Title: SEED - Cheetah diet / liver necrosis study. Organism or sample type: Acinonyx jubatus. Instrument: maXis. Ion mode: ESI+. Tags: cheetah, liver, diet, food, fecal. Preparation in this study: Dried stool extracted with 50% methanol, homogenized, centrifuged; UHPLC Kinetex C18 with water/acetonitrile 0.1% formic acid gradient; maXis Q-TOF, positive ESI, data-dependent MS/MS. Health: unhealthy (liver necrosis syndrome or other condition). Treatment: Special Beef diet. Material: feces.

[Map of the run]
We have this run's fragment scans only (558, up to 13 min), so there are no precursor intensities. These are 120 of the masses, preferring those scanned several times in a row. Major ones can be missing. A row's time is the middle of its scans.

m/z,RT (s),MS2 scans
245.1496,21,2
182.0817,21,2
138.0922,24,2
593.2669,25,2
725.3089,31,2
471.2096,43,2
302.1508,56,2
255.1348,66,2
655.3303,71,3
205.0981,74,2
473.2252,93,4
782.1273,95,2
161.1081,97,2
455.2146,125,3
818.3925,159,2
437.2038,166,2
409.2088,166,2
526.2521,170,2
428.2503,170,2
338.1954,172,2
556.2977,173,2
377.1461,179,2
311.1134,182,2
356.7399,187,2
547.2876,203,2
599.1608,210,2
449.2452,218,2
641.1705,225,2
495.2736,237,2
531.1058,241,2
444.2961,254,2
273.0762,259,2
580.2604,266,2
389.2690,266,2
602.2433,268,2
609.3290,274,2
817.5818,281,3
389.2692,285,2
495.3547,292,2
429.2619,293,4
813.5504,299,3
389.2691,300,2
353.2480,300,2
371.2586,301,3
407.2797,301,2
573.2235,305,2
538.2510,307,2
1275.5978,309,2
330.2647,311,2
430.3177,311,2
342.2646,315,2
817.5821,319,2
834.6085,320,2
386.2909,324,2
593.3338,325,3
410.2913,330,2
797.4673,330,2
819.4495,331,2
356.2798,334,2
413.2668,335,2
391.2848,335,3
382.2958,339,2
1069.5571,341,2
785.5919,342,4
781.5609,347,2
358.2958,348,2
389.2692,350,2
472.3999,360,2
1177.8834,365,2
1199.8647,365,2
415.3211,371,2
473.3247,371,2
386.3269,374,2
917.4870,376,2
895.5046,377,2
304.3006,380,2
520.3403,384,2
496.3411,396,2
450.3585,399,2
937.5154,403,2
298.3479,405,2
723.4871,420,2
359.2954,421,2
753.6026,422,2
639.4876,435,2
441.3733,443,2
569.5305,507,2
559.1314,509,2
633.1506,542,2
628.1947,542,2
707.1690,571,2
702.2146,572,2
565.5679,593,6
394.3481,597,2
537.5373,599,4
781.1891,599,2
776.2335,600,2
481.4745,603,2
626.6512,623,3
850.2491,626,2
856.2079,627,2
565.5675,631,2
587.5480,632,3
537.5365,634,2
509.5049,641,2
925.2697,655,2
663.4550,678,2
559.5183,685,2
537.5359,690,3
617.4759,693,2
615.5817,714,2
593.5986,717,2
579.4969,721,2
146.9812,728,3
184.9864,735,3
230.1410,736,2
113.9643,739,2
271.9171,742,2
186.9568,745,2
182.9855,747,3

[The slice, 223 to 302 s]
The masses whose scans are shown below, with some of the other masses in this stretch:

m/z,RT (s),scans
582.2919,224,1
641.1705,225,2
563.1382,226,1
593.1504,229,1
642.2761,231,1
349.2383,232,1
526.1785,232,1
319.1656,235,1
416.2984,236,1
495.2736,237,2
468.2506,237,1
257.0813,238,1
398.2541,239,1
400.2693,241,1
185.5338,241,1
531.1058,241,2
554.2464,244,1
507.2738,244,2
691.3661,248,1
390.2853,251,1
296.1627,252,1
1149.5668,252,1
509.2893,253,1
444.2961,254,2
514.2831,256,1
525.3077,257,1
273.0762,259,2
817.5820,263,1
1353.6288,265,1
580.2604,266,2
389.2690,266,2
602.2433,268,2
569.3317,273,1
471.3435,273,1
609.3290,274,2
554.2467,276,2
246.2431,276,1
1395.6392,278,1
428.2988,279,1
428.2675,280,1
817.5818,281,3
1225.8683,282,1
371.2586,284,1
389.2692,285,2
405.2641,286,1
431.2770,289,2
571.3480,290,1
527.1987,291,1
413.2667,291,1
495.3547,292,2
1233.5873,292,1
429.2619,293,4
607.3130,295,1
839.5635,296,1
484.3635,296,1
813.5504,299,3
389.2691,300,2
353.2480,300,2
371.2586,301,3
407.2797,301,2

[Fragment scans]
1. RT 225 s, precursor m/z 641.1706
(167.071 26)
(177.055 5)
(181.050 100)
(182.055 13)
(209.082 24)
Ion formula probably C28H33O17+. Estimated probability 0.67.
Annotated peaks: m/z 209.082 C11H13O4+; m/z 181.050 C9H9O4+; m/z 177.055 C10H9O3+; m/z 167.071 C9H11O3+

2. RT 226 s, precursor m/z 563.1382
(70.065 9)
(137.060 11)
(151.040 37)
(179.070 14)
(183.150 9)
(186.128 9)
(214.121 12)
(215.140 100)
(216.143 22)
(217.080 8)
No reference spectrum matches. Formula: undetermined. Small ions: 70.065 C4H8N+.

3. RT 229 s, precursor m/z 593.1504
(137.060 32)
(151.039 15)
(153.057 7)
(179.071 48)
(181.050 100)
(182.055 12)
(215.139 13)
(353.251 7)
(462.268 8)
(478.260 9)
Ion formula probably C27H29O15+. Estimated probability 0.53.
Annotated peaks: m/z 181.050 C9H9O4+; m/z 179.071 C10H11O3+; m/z 151.039 C8H7O3+; m/z 137.060 C8H9O2+

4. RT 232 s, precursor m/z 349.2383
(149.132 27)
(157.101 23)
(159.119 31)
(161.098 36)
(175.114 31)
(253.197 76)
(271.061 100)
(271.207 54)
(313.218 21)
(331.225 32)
C21H33O4+; most likely C21H32O4 as [M+H]+. No structure assigned. Estimated probability 0.78.
Annotated peaks: m/z 313.218 C21H29O2+ (2 H2O lost); m/z 271.207 C19H27O+ (C2H6O3 lost); m/z 253.197 C19H25+; m/z 161.098 C11H13O+; m/z 157.101 C12H13+
Candidates for C21H32O4 [M+H]+, with the chance of each: CC(=O)C1(O)CCC2C3CCC4CC(O)CCC4(C)C3C(=O)CC21C: 0.44; Alfadolone, CC12CC(=O)C3C(CCC4CC(O)CCC43C)C1CCC2C(=O)CO: 0.30; CC(=O)C1(O)CCC2C3CC(=O)C4CC(O)CCC4(C)C3CCC21C: 0.06; other: 0.20

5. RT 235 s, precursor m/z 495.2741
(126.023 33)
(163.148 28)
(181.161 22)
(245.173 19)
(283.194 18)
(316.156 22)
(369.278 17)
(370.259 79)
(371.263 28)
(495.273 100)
C22H43N2O8S+; most likely C22H42N2O8S as [M+H]+. No structure assigned. Estimated probability 0.86.
Annotated peaks: m/z 370.259 C20H36NO5+; m/z 369.278 C20H37N2O4+; m/z 283.194 C19H25NO+•; m/z 126.023 C2H8NO3S+
Candidates for C22H42N2O8S [M+H]+, with the chance of each: C[N+](C)(C)CC(CC(=O)[O-])OC(=O)CCCCCCCCCCCC(=O)NCCS(=O)(=O)O (in silico): 0.21; other: 0.79

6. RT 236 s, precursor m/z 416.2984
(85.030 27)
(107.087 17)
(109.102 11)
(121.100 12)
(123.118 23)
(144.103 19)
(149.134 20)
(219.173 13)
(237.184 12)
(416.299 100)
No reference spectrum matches. Formula: undetermined. Small ions: 144.103 C7H14NO2+, 123.118 C9H15+, 109.102 C8H13+, 107.087 C8H11+.

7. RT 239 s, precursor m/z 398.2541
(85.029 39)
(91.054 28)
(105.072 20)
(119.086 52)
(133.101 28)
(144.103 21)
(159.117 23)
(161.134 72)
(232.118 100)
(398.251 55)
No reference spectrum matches. Formula: undetermined. Small ions: 159.117 C12H15+, 144.103 C7H14NO2+, 133.101 C10H13+, 119.086 C9H11+, 91.054 C7H7+, 85.029 C4H5O2+.

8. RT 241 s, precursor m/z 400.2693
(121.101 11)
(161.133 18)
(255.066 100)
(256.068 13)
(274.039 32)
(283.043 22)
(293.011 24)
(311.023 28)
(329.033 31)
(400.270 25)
Composition C21H38NO6+; not identified further. This scan alone may not settle the call. Much of the strong signal is not assigned to this ion.

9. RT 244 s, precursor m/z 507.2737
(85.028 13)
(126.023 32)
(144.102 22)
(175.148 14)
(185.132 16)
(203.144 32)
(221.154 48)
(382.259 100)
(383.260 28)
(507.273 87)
Ion formula probably C23H43N2O8S+. Estimated probability 0.51.
Annotated peaks: m/z 507.273 C23H43N2O8S+ (precursor); m/z 382.259 C21H36NO5+; m/z 221.154 C14H21O2+; m/z 203.144 C14H19O+; m/z 185.132 C14H17+; m/z 175.148 C13H19+; m/z 144.102 C7H14NO2+; m/z 126.023 C2H8NO3S+; m/z 85.028 C4H5O2+

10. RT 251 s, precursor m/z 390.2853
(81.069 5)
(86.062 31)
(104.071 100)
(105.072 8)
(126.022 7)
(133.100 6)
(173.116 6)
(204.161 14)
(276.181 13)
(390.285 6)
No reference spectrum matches. Formula: undetermined. Small ions: 104.071 C4H10NO2+, 81.069 C6H9+.

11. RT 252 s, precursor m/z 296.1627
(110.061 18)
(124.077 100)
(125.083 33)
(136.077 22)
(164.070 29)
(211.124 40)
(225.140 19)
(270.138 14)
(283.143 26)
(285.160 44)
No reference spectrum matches. Formula: undetermined. Small ions: 136.077 C8H10NO+, 124.077 C7H10NO+, 110.061 C6H8NO+.

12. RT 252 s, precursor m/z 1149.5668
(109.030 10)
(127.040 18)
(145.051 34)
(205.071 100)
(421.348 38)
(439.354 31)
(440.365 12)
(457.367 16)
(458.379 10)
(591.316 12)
C55H89O25+; most likely C55H88O25 as [M+H]+. No structure assigned. Estimated probability 0.83.
Annotated peaks: m/z 458.379 C30H50O3+•; m/z 457.367 C30H49O3+; m/z 440.365 C30H48O2+•; m/z 421.348 C30H45O+; m/z 205.071 C8H13O6+; m/z 145.051 C6H9O4+; m/z 127.040 C6H7O3+; m/z 109.030 C6H5O2+
Candidates for C55H88O25 [M+H]+, with the chance of each: CC(=O)OCC1OC(OC2C(O)COC(OC3C(O)C(C)(C)CC4C5=CCC6C7(C)CCC(OC8OC(C(=O)O)C(O)C(O)C8OC8OC(CO)C(O)C(O)C8O)C(C)(CO)C7CCC6(C)C5(C)CCC43C)C2O)C(O)C(O)C1O (in silico): 0.11; other: 0.89

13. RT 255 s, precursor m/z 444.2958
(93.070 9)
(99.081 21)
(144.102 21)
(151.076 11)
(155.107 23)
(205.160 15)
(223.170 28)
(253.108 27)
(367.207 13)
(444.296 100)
Ion formula probably C23H42NO7+. Estimated probability 0.59.
Annotated peaks: m/z 444.296 C23H42NO7+ (precursor); m/z 223.170 C14H23O2+; m/z 205.160 C14H21O+; m/z 155.107 C9H15O2+; m/z 151.076 C9H11O2+; m/z 144.102 C7H14NO2+; m/z 99.081 C6H11O+; m/z 93.070 C7H9+

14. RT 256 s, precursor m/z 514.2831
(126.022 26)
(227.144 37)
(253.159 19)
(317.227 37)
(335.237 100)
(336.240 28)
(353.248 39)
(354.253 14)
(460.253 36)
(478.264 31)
[M+H]+ of C26H43NO7S; best candidate, uncertain: 7-oxo-taurodeoxycholate, CC(CCC(=O)NCCS(=O)(=O)O)C1CCC2C3C(=O)CC4CC(O)CCC4(C)C3CC(O)C12C. Estimated probability 0.69.
Annotated peaks: m/z 478.264 C26H40NO5S+ (2 H2O lost); m/z 460.253 C26H38NO4S+ (3 H2O lost); m/z 353.248 C24H33O2+; m/z 335.237 C24H31O+; m/z 317.227 C24H29+; m/z 253.159 C18H21O+; m/z 227.144 C16H19O+; m/z 126.022 C2H8NO3S+
Candidates for C26H43NO7S [M+H]+, with the chance of each: 7-oxo-taurodeoxycholate, CC(CCC(=O)NCCS(=O)(=O)O)C1CCC2C3C(=O)CC4CC(O)CCC4(C)C3CC(O)C12C: 0.69; other: 0.31

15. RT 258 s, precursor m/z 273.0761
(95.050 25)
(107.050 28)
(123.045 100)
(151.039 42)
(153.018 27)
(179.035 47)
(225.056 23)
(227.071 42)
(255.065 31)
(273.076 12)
[M+H]+ of C15H12O5; best candidate, uncertain: BIDD:ER0071, O=C1c2c(O)cc(O)cc2OCC1c1ccc(O)cc1. Estimated probability 0.52. Class: Isoflavonoids.
Annotated peaks: m/z 273.076 C15H13O5+ (precursor); m/z 227.071 C14H11O3+ (CH2O2 lost); m/z 225.056 C14H9O3+ (CH4O2 lost); m/z 179.035 C9H7O4+ (C6H6O lost); m/z 153.018 C7H5O4+; m/z 151.039 C8H7O3+; m/z 123.045 C7H7O2+; m/z 107.050 C7H7O+; m/z 95.050 C6H7O+
Candidates for C15H12O5 [M+H]+, with the chance of each: BIDD:ER0071, O=C1c2c(O)cc(O)cc2OCC1c1ccc(O)cc1: 0.52; 6-Hydroxydihydrodaidzein, O=C1c2cc(O)c(O)cc2OCC1c1ccc(O)cc1: 0.18; 8-Hydroxydihydrodaidzein, O=C1c2ccc(O)c(O)c2OCC1c1ccc(O)cc1: 0.05; 7,8-dihydroxy-3-(4-hydroxyphenyl)-3,4-dihydrochromen-2-one, O=C1Oc2c(ccc(O)c2O)CC1c1ccc(O)cc1: 0.04; other: 0.21

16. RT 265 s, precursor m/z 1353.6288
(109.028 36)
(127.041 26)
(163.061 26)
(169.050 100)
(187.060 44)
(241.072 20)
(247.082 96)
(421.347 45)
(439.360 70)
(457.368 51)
C63H101O31+; most likely C63H100O31 as [M+H]+. No structure assigned. Estimated probability 0.89.
Annotated peaks: m/z 457.368 C30H49O3+; m/z 439.360 C30H47O2+; m/z 421.347 C30H45O+; m/z 247.082 C10H15O7+; m/z 241.072 C11H13O6+; m/z 187.060 C8H11O5+; m/z 169.050 C8H9O4+; m/z 163.061 C6H11O5+; m/z 109.028 C6H5O2+
Candidates for C63H100O31 [M+H]+, with the chance of each: CC(=O)OCC1OC(OC2C(O)COC(OC3C(O)C(C)(C)CC4C5=CCC6C7(C)CCC(OC8OC(C(=O)O)C(O)C(O)C8OC8OC(CO)C(O)C(O)C8OC8OC(CO)C(O)C(O)C8O)C(C)(CO)C7CCC6(C)C5(C)CCC43C)C2O)C(O)C(O)C1OC(C)=O (in silico): 0.07; CC(=O)OCC1OC(OC2C(O)COC(OC3C(O)C(C)(C)CC4C5=CCC6C7(C)CCC(OC8OC(C(=O)O)C(O)C(O)C8OC8OC(CO)C(O)C(O)C8OC8OC(CO)C(O)C(O)C8O)C(C)(CO)C7CCC6(C)C5(C)CCC43C)C2O)C(O)C(OC(C)=O)C1O (in silico): 0.05; other: 0.88

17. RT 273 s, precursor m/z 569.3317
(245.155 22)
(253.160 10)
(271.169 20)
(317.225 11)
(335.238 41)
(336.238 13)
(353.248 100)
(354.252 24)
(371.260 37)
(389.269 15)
C30H49O10+; most likely C30H48O10 as [M+H]+. No structure assigned. Much of the strong signal is not assigned to this ion.

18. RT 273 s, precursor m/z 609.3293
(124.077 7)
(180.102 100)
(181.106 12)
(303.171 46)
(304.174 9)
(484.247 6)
C33H45N4O7+; most likely C33H44N4O7 as [M+H]+. No structure assigned. Estimated probability 0.87. Class: Tetrapyrroles and derivatives.
Annotated peaks: m/z 303.171 C17H23N2O3+; m/z 180.102 C10H14NO2+; m/z 124.077 C7H10NO+

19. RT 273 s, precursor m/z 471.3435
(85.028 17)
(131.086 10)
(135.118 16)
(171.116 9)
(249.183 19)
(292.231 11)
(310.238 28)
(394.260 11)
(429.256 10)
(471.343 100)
Ion formula probably C25H47N2O6+. Estimated probability 0.66.
Annotated peaks: m/z 471.343 C25H47N2O6+ (precursor); m/z 394.260 C22H36NO5+; m/z 310.238 C18H32NO3+; m/z 249.183 C11H25N2O4+; m/z 135.118 C10H15+; m/z 131.086 C10H11+; m/z 85.028 C4H5O2+

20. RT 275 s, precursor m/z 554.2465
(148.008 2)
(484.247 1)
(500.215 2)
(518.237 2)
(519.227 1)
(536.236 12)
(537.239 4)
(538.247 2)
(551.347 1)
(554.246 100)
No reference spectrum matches. Formula: undetermined. Mass differences fit H2O to 536.236, 3 H2O to 500.215.

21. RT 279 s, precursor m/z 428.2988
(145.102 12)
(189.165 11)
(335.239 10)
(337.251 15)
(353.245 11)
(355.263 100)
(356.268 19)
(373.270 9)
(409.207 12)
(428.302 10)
Ion formula probably C23H42NO6+. This scan alone may not settle the call. Much of the strong signal is not assigned to this ion.

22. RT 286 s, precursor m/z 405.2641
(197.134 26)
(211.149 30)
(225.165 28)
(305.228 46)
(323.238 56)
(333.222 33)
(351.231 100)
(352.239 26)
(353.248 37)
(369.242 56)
Composition C24H37O5+; not identified further. Estimated probability 1.00.
Annotated peaks: m/z 369.242 C24H33O3+ (2 H2O lost); m/z 352.239 C24H32O2+•; m/z 333.222 C24H29O+; m/z 323.238 C23H31O+; m/z 305.228 C23H29+; m/z 225.165 C17H21+; m/z 211.149 C16H19+; m/z 197.134 C15H17+

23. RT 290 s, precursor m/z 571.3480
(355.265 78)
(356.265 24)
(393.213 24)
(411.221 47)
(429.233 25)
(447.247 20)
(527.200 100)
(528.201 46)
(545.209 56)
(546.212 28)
Composition C30H51O10+; not identified further. This scan alone may not settle the call. Much of the strong signal is not assigned to this ion.

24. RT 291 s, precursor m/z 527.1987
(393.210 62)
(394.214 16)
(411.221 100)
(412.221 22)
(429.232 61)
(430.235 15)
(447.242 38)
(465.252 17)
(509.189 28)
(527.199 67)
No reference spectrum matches. Ranked ion formulas (unconfirmed): C25H36ClN2O6S+ 0.10. Mass differences fit H2O to 509.189, SO3 to 447.242.

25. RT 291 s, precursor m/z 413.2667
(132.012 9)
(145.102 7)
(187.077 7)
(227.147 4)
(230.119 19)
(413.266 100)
Ion formula probably C24H38NaO4+. This scan alone may not settle the call.

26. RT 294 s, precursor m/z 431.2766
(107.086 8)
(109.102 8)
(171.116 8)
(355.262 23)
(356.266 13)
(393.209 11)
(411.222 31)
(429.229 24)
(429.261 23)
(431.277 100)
Composition C24H40NaO5+; not identified further.

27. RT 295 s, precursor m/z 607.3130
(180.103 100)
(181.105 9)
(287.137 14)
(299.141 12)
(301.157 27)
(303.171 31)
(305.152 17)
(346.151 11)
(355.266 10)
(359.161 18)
Ion formula probably C33H43N4O7+. Estimated probability 0.82.
Annotated peaks: m/z 359.161 C19H23N2O5+; m/z 355.266 C24H35O2+; m/z 346.151 C13H22N4O7+•; m/z 305.152 C16H21N2O4+; m/z 303.171 C17H23N2O3+; m/z 301.157 C17H21N2O3+; m/z 299.141 C17H19N2O3+; m/z 287.137 C11H19N4O5+; m/z 180.103 C10H14NO2+

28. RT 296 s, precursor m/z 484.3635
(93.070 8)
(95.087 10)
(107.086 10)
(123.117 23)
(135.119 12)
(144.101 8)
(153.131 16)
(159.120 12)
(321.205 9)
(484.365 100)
Ion formula probably C27H50NO6+. This scan alone may not settle the call.

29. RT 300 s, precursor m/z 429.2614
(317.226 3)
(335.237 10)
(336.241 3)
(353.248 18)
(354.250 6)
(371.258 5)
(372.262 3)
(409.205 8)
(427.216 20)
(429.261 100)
Composition C24H38NaO5+; not identified further.

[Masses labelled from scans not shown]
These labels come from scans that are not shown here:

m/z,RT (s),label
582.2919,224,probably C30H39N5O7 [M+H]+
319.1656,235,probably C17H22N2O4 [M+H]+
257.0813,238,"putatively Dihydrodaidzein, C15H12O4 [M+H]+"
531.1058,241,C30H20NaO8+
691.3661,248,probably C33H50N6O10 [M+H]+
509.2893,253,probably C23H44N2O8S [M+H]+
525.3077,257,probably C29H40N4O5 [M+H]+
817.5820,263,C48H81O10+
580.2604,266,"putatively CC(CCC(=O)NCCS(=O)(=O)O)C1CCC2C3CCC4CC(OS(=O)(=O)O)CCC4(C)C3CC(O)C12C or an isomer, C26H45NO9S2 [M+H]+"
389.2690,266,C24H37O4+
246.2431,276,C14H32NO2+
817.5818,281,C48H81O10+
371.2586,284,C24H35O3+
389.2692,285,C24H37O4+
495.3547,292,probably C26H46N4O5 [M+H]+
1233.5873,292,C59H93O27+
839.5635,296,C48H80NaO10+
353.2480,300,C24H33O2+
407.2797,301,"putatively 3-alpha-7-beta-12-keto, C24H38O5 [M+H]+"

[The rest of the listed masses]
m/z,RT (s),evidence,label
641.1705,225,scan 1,tentatively C28H33O17+
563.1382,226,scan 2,unknown
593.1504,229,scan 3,tentatively C27H29O15+
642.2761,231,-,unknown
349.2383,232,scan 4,probably C21H32O4 [M+H]+
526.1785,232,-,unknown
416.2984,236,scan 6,unknown
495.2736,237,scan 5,probably C22H42N2O8S [M+H]+
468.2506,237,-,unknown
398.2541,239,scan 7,unknown
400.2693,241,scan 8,probably C21H38NO6+ (the spectrum may be mixed)
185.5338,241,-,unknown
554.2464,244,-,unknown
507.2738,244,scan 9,tentatively C23H43N2O8S+
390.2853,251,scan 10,unknown
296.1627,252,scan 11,unknown
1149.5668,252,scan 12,probably C55H88O25 [M+H]+
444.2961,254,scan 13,tentatively C23H42NO7+
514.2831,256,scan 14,"tentatively 7-oxo-taurodeoxycholate, C26H43NO7S [M+H]+"
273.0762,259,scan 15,"tentatively BIDD:ER0071, C15H12O5 [M+H]+"
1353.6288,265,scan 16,probably C63H100O31 [M+H]+
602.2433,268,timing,probably [M+Na]+ of the molecule that gives 580.2604 (C26H45NO9S2)
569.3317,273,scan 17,probably C30H48O10 [M+H]+ (the spectrum may be mixed)
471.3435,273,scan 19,tentatively C25H47N2O6+
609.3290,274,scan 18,probably C33H44N4O7 [M+H]+
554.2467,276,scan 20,unknown
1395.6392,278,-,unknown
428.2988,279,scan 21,tentatively C23H42NO6+ (the spectrum may be mixed)
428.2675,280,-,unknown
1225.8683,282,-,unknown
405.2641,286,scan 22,C24H37O5+
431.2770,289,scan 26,probably C24H40NaO5+
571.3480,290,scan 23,probably C30H51O10+ (the spectrum may be mixed)
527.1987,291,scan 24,unknown
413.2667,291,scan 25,tentatively C24H38NaO4+
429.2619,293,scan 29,probably C24H38NaO5+
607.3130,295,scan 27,tentatively C33H43N4O7+
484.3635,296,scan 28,tentatively C27H50NO6+
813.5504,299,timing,probably [2M+H]+ of the molecule that gives 407.2797 (putatively 3-alpha-7-beta-12-keto)
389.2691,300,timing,probably [M+H-H2O]+ of the molecule that gives 407.2797 (putatively 3-alpha-7-beta-12-keto)
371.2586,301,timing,probably [M+H-2H2O]+ of the molecule that gives 407.2797 (putatively 3-alpha-7-beta-12-keto)

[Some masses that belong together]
- At 266 s, 2 masses probably come from one molecule, putatively CC(CCC(=O)NCCS(=O)(=O)O)C1CCC2C3CCC4CC(OS(=O)(=O)O)CCC4(C)C3CC(O)C12C or an isomer (C26H45NO9S2): 580.2604 [M+H]+ and 602.2433 [M+Na]+.
- At 301 s, 4 masses probably come from one molecule, putatively 3-alpha-7-beta-12-keto (C24H38O5): 407.2797 [M+H]+, 389.2691 [M+H-H2O]+, 371.2586 [M+H-2H2O]+ and 813.5504 [2M+H]+.